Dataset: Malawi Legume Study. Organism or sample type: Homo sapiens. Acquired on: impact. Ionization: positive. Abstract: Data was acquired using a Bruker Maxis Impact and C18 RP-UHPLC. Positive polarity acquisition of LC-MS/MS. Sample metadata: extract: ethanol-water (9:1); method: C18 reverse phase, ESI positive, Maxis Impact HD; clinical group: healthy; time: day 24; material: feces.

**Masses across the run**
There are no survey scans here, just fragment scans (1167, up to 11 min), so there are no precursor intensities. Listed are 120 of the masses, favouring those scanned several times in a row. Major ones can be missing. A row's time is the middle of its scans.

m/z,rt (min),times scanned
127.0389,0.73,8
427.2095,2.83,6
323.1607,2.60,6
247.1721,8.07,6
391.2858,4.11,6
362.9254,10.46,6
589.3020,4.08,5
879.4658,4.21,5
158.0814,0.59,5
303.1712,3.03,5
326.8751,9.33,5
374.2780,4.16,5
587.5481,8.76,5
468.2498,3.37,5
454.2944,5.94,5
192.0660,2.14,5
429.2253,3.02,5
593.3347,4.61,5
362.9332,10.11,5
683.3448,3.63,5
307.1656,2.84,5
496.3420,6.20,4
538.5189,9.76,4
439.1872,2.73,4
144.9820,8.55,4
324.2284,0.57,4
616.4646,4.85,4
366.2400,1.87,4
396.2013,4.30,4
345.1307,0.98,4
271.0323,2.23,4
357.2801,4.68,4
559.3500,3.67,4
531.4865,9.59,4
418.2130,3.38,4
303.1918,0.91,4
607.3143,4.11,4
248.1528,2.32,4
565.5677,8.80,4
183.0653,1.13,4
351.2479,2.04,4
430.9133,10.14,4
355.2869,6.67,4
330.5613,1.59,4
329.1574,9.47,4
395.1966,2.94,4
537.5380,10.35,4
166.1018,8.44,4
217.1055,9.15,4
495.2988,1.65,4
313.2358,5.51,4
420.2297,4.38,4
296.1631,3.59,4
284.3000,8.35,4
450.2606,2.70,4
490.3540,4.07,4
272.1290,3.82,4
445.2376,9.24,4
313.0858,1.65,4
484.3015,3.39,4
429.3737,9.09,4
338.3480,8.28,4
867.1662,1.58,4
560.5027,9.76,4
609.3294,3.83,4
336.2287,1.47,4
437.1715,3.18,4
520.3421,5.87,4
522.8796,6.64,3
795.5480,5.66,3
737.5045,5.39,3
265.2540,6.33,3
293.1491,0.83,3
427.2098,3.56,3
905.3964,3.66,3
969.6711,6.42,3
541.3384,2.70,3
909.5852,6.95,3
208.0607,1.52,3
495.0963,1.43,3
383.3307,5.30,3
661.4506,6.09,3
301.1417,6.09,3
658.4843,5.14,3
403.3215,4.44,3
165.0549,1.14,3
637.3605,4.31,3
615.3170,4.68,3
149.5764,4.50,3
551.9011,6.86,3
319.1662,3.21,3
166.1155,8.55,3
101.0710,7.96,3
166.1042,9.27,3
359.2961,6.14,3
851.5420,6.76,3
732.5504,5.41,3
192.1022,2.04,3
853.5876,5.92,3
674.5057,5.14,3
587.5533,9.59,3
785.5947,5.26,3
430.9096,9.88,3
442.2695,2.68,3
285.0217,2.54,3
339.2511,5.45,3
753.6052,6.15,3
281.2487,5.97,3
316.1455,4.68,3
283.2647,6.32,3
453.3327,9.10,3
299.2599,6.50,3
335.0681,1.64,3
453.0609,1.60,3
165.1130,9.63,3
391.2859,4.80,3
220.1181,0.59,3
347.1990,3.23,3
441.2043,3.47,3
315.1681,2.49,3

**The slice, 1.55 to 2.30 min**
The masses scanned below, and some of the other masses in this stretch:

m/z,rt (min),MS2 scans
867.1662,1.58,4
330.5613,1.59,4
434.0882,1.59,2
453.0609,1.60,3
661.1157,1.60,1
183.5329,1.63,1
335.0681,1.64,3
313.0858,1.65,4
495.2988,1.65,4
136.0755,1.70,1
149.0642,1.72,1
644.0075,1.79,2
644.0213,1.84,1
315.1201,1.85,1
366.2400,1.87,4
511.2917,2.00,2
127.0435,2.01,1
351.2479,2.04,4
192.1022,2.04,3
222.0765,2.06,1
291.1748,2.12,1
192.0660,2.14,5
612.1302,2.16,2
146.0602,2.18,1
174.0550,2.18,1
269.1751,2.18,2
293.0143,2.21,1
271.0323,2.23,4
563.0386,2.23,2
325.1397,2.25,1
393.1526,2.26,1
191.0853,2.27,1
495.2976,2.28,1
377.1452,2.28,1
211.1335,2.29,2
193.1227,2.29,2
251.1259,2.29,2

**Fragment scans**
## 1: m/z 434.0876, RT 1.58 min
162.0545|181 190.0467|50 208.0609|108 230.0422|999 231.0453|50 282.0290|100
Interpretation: Tentative formulas, best first: C15H20N3O10S+, score 0.33.

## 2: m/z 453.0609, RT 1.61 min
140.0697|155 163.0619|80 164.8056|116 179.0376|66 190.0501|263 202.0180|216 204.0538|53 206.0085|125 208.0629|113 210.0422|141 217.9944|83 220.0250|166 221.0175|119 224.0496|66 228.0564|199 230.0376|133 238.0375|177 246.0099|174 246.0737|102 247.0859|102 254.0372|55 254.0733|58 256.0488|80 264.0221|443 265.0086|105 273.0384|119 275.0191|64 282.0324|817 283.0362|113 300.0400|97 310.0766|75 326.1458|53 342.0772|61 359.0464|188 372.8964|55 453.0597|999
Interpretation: Tentative formulas, best first: C18H17N2O10S+, score 0.20.

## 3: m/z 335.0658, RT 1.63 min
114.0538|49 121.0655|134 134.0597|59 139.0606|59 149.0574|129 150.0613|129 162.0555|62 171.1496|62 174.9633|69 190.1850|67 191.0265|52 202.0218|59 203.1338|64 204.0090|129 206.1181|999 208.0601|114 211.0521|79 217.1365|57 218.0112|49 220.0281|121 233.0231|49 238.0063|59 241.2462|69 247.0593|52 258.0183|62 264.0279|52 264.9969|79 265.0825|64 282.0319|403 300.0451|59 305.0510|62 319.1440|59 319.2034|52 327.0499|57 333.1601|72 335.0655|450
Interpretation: [M+Na]+ of C13H16N2O5S; best candidate, uncertain: Acetaminophen mercapturate, CC(=O)Nc1ccc(O)c(SCC(NC(C)=O)C(=O)O)c1. Class: Carboxylic acids and derivatives. This ion alone may not settle the call.
Peaks:
- 121.0655: C8H9O+
- 134.0597: C8H8NO+
- 139.0606: C4H11O5+
- 149.0574: C7H10NaO2+
- 162.0555: C9H8NO2+
- 204.0090: C8H7NNaO2S+
- 206.1181: C12H16NO2+
- 208.0601: C10H10NO4+
- 220.0281: C7H10NO5S+
- 258.0183: C11H9NNaO3S+ loss of C2H7NO2
- 265.0825: C12H13N2O5+ loss of CH3NaS
- 335.0655: precursor

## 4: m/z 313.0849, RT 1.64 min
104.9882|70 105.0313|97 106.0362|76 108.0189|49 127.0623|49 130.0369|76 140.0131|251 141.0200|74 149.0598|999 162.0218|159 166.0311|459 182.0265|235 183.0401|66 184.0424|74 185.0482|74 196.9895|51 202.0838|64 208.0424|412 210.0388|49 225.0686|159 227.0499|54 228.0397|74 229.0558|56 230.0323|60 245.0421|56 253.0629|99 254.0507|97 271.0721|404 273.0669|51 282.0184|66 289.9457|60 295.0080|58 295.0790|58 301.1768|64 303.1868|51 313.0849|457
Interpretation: Elutes with scan 3, and together they fit one molecule, C13H16N2O5S, as [M+Na]+ there and [M+H]+ here. [M+H]+ of C13H16N2O5S, probably Acetaminophen mercapturate, CC(=O)Nc1ccc(O)c(SCC(NC(C)=O)C(=O)O)c1. Class: Carboxylic acids and derivatives.
Peaks:
- 149.0598: C9H9O2+
- 162.0218: C5H8NO3S+
- 166.0311: C8H8NOS+
- 182.0265: C8H8NO2S+
- 183.0401: C7H7N2O4+
- 184.0424: C8H10NO2S+
- 185.0482: C5H13O5S+
- 196.9895: C8H5O4S+
- 208.0424: C10H10NO2S+
- 210.0388: C9H8NO5+
- 225.0686: C10H13N2O2S+ loss of C3H4O3
- 227.0499: C9H11N2O3S+ loss of C4H6O2
- 253.0629: C11H13N2O3S+ loss of C2H4O2
- 313.0849: precursor
Candidates for C13H16N2O5S [M+H]+, with the chance of each:
- Acetaminophen mercapturate, CC(=O)Nc1ccc(O)c(SCC(NC(C)=O)C(=O)O)c1 (71%)
- none of these (29%)

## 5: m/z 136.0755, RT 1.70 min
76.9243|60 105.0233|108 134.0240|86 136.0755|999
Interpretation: Tentative composition C8H10NO+.

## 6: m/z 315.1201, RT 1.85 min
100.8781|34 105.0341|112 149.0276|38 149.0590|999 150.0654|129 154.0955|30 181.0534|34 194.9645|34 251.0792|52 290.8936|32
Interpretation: [M+H]+ of C18H18O5, probably Diethylene glycol dibenzoate, O=C(OCCOCCOC(=O)c1ccccc1)c1ccccc1. This scan alone may not settle the call.
Peaks:
- 105.0341: C7H5O+ benzoyl
- 149.0590: C9H9O2+
Candidates for C18H18O5 [M+H]+, with the chance of each:
- Diethylene glycol dibenzoate, O=C(OCCOCCOC(=O)c1ccccc1)c1ccccc1 (79%)
- none of these (21%)

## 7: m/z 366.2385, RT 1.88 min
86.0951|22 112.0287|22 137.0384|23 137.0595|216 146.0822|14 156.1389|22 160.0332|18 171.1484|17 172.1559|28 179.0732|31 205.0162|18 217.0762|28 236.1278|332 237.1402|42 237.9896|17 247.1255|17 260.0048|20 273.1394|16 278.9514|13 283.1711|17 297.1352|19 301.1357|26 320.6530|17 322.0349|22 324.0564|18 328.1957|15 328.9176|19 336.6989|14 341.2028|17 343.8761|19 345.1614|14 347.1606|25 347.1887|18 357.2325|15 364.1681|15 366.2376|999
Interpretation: Likely formula C19H31N3O4 ([M+H]+, ion C19H32N3O4+). Class: Phenols. This scan alone may not settle the call.
Peaks:
- 137.0595: C8H9O2+
- 146.0822: C6H12NO3+
- 156.1389: C9H18NO+
- 171.1484: C9H19N2O+
- 236.1278: C13H18NO3+
- 237.1402: C16H17N2+
- 366.2376: precursor
Candidates for C19H31N3O4 [M+H]+, with the chance of each:
- COc1cc(CCC(=O)NCCCNCCCCNC(C)=O)ccc1O (in silico) (18%)
- none of these (82%)

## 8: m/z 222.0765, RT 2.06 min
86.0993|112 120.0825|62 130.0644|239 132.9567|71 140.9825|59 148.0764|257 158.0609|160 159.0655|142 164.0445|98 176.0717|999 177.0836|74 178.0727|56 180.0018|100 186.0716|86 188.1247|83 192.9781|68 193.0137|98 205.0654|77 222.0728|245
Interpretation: Likely formula C11H11NO4 ([M+H]+, ion C11H12NO4+).
Peaks:
- 130.0644: C9H8N+ loss of C2H4O4
- 148.0764: C9H10NO+ loss of C2H2O3
- 158.0609: C10H8NO+ loss of CH2O2 + H2O
- 176.0717: C10H10NO2+ loss of CH2O2

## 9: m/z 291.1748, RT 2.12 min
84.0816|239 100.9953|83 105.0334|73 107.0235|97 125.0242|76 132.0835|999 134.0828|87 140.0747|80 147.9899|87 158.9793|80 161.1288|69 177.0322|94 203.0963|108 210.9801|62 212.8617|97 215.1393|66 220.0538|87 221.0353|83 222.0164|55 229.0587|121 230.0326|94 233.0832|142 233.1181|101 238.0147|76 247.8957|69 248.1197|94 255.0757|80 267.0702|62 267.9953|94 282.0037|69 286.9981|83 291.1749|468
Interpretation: Tentative formulas, best first: C13H27N2O3S+, score 0.12. By mass alone: 84.0816 C5H10N+.

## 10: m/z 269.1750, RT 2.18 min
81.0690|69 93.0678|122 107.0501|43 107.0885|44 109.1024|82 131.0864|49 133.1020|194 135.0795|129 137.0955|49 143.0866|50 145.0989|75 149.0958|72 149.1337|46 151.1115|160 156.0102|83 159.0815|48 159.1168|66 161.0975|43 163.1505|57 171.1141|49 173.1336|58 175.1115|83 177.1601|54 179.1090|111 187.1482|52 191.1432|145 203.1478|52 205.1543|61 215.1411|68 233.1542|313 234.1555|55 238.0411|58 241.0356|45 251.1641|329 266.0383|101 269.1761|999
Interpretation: The ion is C15H25O4+.
Peaks:
- 81.0690: C6H9+
- 107.0501: C7H7O+
- 109.1024: C8H13+
- 131.0864: C10H11+
- 133.1020: C10H13+
- 135.0795: C9H11O+
- 137.0955: C9H13O+
- 143.0866: C11H11+
- 149.0958: C10H13O+
- 149.1337: C11H17+
- 151.1115: C10H15O+
- 159.1168: C12H15+
- 173.1336: C13H17+
- 175.1115: C12H15O+
- 187.1482: C14H19+
- 191.1432: C13H19O+ loss of C2H6O3
- 233.1542: C15H21O2+ loss of 2 H2O
- 251.1641: C15H23O3+ loss of H2O
- 269.1761: precursor

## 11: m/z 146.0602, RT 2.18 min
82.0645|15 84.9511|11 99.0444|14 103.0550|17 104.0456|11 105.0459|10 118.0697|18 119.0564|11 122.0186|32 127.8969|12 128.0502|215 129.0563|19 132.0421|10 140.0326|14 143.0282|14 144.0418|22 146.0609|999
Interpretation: Tentative composition C9H8NO+. This scan alone may not settle the call.
Peaks:
- 103.0550: C8H7+ loss of HNCO
- 128.0502: C9H6N+ loss of H2O
- 146.0609: precursor

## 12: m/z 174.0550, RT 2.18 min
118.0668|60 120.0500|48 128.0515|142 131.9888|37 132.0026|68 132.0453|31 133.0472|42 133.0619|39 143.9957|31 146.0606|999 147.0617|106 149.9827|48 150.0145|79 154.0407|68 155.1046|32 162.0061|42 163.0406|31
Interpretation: Likely formula C10H7NO2 ([M+H]+, ion C10H8NO2+).
Peaks:
- 146.0606: C9H8NO+ loss of CO
Candidates for C10H7NO2 [M+H]+, with the chance of each:
- 2-quinolinecarboxylic acid, O=C(O)c1ccc2ccccc2n1 (46%)
- none of these (54%)

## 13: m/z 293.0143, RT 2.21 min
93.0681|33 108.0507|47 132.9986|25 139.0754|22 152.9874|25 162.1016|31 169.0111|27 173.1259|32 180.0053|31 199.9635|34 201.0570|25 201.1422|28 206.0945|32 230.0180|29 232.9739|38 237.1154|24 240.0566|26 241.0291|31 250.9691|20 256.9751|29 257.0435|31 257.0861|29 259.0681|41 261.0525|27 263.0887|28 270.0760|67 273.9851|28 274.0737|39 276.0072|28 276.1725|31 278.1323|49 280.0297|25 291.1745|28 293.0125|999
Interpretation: Tentative composition C9H10N4NaO2S2+. This scan alone may not settle the call.

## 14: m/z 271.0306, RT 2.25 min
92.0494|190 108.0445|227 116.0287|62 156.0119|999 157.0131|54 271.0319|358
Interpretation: [M+H]+ of sulfamethizole (C9H10N4O2S2); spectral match. Cc1nnc(NS(=O)(=O)c2ccc(N)cc2)s1.
Peaks:
- 92.0494: C6H6N+
- 108.0445: C6H6NO+
- 116.0287: C3H6N3S+
- 156.0119: C6H6NO2S+
- 271.0319: precursor

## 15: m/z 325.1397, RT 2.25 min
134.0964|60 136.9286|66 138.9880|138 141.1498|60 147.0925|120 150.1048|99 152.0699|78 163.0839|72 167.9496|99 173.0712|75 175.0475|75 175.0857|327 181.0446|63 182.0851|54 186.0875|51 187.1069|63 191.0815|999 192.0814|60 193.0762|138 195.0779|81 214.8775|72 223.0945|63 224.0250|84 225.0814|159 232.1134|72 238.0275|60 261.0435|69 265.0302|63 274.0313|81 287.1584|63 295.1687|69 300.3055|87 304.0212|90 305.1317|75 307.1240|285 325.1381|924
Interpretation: Tentative composition C15H21N2O6+.
Peaks:
- 134.0964: C9H12N+
- 147.0925: C9H11N2+
- 152.0699: C8H10NO2+
- 173.0712: C10H9N2O+
- 175.0857: C10H11N2O+
- 181.0446: C4H9N2O6+
- 187.1069: C8H15N2O3+
- 191.0815: C10H11N2O2+
- 192.0814: C14H10N+
- 193.0762: C13H9N2+
- 195.0779: C9H11N2O3+
- 325.1381: precursor
Candidates for C15H20N2O6 [M+H]+, with the chance of each:
- Quinoxalinedione + 2Methyl +, Cc1cc2[nH]c(=O)c(=O)n(CC(O)C(O)C(O)CO)c2cc1C (44%)
- Cc1cc2[nH]c(=O)c(=O)n(C(O)C(O)C(O)CCO)c2cc1C (in silico) (3%)
- none of these (53%)

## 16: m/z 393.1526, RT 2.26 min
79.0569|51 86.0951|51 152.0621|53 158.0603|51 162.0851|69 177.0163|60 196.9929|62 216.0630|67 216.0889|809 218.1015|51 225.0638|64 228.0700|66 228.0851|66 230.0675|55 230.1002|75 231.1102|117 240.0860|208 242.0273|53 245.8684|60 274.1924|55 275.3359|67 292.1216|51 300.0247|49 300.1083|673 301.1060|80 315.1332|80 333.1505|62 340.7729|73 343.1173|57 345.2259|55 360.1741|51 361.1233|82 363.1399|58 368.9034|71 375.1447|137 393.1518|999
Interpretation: Likely formula C16H20N6O6 ([M+H]+, ion C16H21N6O6+). This scan alone may not settle the call.
Peaks:
- 158.0603: C10H8NO+
- 216.0889: C10H10N5O+
- 218.1015: C9H16NO5+
- 240.0860: C11H14NO5+
- 300.1083: C14H14N5O3+ loss of C2H7NO3
- 343.1173: C15H15N6O4+
- 361.1233: C15H17N6O5+ loss of CH4O
- 363.1399: C15H19N6O5+ loss of CH2O
- 393.1518: precursor
Candidates for C16H20N6O6 [M+H]+, with the chance of each:
- COC(=O)NC(C(=O)OC)C(O)Cc1c(C)nc2n(C)c3nc[nH]c3c(=O)n12 (28%)
- none of these (72%)

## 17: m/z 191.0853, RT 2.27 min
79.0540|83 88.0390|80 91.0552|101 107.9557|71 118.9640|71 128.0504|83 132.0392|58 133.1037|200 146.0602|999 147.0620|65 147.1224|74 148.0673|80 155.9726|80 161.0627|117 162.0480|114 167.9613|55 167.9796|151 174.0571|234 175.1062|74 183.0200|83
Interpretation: By mass alone: 91.0552 C7H7+, 88.0390 C3H6NO2+.

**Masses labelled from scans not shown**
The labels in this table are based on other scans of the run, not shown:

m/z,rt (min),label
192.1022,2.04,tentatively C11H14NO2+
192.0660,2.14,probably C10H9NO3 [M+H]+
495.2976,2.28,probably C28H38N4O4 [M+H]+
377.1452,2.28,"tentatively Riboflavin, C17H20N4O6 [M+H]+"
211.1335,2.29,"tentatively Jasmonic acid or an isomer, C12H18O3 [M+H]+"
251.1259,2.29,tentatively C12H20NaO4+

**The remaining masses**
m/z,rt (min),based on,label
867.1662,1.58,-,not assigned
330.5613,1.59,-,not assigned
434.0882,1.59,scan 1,not assigned
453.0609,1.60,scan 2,not assigned
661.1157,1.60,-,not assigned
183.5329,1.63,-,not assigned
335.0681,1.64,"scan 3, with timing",probably [M+Na]+ of the molecule that gives 313.0858 (likely Acetaminophen mercapturate)
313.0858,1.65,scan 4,"likely Acetaminophen mercapturate, C13H16N2O5S [M+H]+"
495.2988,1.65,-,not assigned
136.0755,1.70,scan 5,tentatively C8H10NO+
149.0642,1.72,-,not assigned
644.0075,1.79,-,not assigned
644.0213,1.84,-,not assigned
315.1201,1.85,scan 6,"likely Diethylene glycol dibenzoate, C18H18O5 [M+H]+, usually a lab contaminant"
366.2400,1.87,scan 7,probably C19H31N3O4 [M+H]+
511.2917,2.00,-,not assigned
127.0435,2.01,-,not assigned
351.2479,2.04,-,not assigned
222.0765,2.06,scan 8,probably C11H11NO4 [M+H]+
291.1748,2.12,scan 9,not assigned
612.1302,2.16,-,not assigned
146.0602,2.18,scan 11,tentatively C9H8NO+
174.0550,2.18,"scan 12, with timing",probably [M+H-H2O]+ of the molecule that gives 192.0660 (C10H9NO3)
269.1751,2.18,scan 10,C15H25O4+
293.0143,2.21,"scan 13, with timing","probably [M+Na]+ of the molecule that gives 271.0323 (putatively sulfamethizole), often an added standard"
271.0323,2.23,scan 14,"putatively sulfamethizole, C9H10N4O2S2 [M+H]+, often an added standard"
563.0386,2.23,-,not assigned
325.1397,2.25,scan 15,tentatively C15H21N2O6+
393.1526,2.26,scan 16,probably C16H20N6O6 [M+H]+
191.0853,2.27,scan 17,not assigned
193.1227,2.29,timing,probably [M+H-H2O]+ of the molecule that gives 211.1335 (tentatively Jasmonic acid or an isomer)

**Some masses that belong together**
- At 1.65 min, 2 masses probably come from one molecule, likely Acetaminophen mercapturate (C13H16N2O5S): 313.0858 [M+H]+ and 335.0681 [M+Na]+.
- At 2.14 min, 2 masses probably come from one molecule, C10H9NO3: 192.0660 [M+H]+ and 174.0550 [M+H-H2O]+.
- At 2.23 min, 2 masses probably come from one molecule, putatively sulfamethizole (C9H10N4O2S2), often an added standard: 271.0323 [M+H]+ and 293.0143 [M+Na]+.
- At 2.29 min, 2 masses probably come from one molecule, tentatively Jasmonic acid or an isomer (C12H18O3): 211.1335 [M+H]+ and 193.1227 [M+H-H2O]+.